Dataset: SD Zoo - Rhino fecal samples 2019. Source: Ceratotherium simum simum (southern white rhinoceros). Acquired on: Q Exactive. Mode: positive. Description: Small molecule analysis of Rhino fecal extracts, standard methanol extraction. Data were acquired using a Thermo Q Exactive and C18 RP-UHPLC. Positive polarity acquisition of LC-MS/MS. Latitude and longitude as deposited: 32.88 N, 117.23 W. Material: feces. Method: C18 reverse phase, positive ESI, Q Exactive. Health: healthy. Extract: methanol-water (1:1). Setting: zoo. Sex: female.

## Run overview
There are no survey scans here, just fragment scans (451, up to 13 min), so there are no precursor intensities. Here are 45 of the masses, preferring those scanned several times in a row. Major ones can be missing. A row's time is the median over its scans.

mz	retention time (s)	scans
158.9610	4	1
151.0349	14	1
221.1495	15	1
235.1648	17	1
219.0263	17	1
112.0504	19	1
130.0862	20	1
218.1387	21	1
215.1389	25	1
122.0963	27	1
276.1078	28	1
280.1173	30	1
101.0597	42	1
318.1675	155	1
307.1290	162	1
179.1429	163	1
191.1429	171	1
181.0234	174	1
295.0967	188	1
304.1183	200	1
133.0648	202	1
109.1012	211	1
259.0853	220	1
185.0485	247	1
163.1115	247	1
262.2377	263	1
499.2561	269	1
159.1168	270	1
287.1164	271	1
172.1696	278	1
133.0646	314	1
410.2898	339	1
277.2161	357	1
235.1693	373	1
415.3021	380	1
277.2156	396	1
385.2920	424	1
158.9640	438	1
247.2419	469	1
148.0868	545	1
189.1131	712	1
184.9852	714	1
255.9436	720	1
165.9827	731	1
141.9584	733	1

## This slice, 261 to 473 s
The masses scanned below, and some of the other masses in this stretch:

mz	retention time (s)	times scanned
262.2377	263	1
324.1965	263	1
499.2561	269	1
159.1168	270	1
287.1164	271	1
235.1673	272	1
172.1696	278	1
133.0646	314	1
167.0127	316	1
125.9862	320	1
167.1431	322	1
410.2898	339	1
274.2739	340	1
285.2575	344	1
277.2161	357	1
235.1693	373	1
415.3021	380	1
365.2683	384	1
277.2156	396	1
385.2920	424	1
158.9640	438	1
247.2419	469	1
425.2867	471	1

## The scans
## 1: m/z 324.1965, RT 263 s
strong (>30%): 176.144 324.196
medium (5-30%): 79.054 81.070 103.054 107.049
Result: Best ion formula, uncertain: C21H26NO2+. This scan alone may not settle the call.
Annotated peaks:
79.054: C6H7+
81.070: C6H9+
103.054: C8H7+
107.049: C7H7O+
176.144: C12H18N+
324.196: C21H26NO2+ precursor

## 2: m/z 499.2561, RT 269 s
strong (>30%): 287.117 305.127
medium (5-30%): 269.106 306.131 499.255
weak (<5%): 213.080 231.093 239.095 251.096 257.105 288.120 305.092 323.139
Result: Best ion formula, uncertain: C29H36N2NaO4+. Another ion of the same compound would help confirm this.

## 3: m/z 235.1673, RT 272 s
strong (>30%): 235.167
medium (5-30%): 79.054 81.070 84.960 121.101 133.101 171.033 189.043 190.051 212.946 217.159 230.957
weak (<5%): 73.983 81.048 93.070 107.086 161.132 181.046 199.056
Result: Small ions: 161.132 C12H17+, 133.101 C10H13+, 81.070 C6H9+. No formula scored well. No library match.

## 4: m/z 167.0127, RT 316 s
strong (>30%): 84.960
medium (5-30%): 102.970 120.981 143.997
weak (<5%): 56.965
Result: Reads as inorganic or metal-containing ion.

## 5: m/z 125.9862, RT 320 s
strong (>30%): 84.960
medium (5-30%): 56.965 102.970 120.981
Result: Probably not a sample metabolite as such: calcium adduct ion, CaC3H4NO2+.

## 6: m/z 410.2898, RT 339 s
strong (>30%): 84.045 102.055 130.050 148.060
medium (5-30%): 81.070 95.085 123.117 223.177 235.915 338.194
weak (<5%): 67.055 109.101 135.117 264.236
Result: C23H40NO5+; most likely C23H39NO5 as [M+H]+. No structure assigned. Class: Carboxylic acids and derivatives.
Annotated peaks:
67.055: C5H7+
81.070: C6H9+
84.045: C4H6NO+
95.085: C7H11+
102.055: C4H8NO2+
109.101: C8H13+
123.117: C9H15+
130.050: C5H8NO3+
135.117: C10H15+
148.060: C5H10NO4+

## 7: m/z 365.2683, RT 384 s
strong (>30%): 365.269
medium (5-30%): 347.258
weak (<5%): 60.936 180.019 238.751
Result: Best ion formula, uncertain: C22H37O4+.
Annotated peaks:
347.258: C22H35O3+ (H2O lost)
365.269: C22H37O4+ precursor
Candidates for C22H36O4 [M+H]+, with the chance of each:
2,4-dihydroxy-6-pentadecylbenzoic acid, CCCCCCCCCCCCCCCc1cc(O)cc(O)c1C(=O)O 24%
none of these 76%

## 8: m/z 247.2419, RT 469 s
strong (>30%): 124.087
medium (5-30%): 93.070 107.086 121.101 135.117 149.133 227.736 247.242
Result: Composition C18H31+; not identified further. This scan alone may not settle the call. Much of the strong signal is not assigned to this ion.

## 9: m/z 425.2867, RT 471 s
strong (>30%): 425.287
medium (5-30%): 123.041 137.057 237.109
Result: C22H42NaO6+; most likely C22H42O6 as [M+Na]+. No structure assigned.
Annotated peaks:
123.041: C5H8NaO2+
137.057: C6H10NaO2+
237.109: C11H18NaO4+
425.287: C22H42NaO6+ precursor
Candidates for C22H42O6 [M+Na]+, with the chance of each:
Span 40, CCCCCCCCCCCCCCCC(=O)OCC(O)C1OCC(O)C1O 27%
none of these 73%

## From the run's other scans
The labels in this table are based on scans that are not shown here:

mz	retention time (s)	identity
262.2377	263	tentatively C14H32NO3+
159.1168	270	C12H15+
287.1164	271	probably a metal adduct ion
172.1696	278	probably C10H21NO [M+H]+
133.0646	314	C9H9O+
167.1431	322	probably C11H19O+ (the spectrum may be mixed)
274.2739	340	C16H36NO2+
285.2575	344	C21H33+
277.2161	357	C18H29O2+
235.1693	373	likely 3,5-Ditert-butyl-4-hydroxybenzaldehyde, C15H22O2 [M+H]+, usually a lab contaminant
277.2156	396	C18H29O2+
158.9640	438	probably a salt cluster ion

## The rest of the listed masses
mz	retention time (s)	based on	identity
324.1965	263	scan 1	tentatively C21H26NO2+
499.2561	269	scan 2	tentatively C29H36N2NaO4+
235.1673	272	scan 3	unknown
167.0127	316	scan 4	probably an inorganic or metal-containing ion
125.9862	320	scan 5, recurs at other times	probably a calcium adduct ion (perhaps background, or a peak's tail)
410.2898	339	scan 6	probably C23H39NO5 [M+H]+
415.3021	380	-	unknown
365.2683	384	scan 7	tentatively C22H37O4+
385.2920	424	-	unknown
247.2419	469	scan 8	probably C18H31+ (the spectrum may be mixed)
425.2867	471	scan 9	probably C22H42O6 [M+Na]+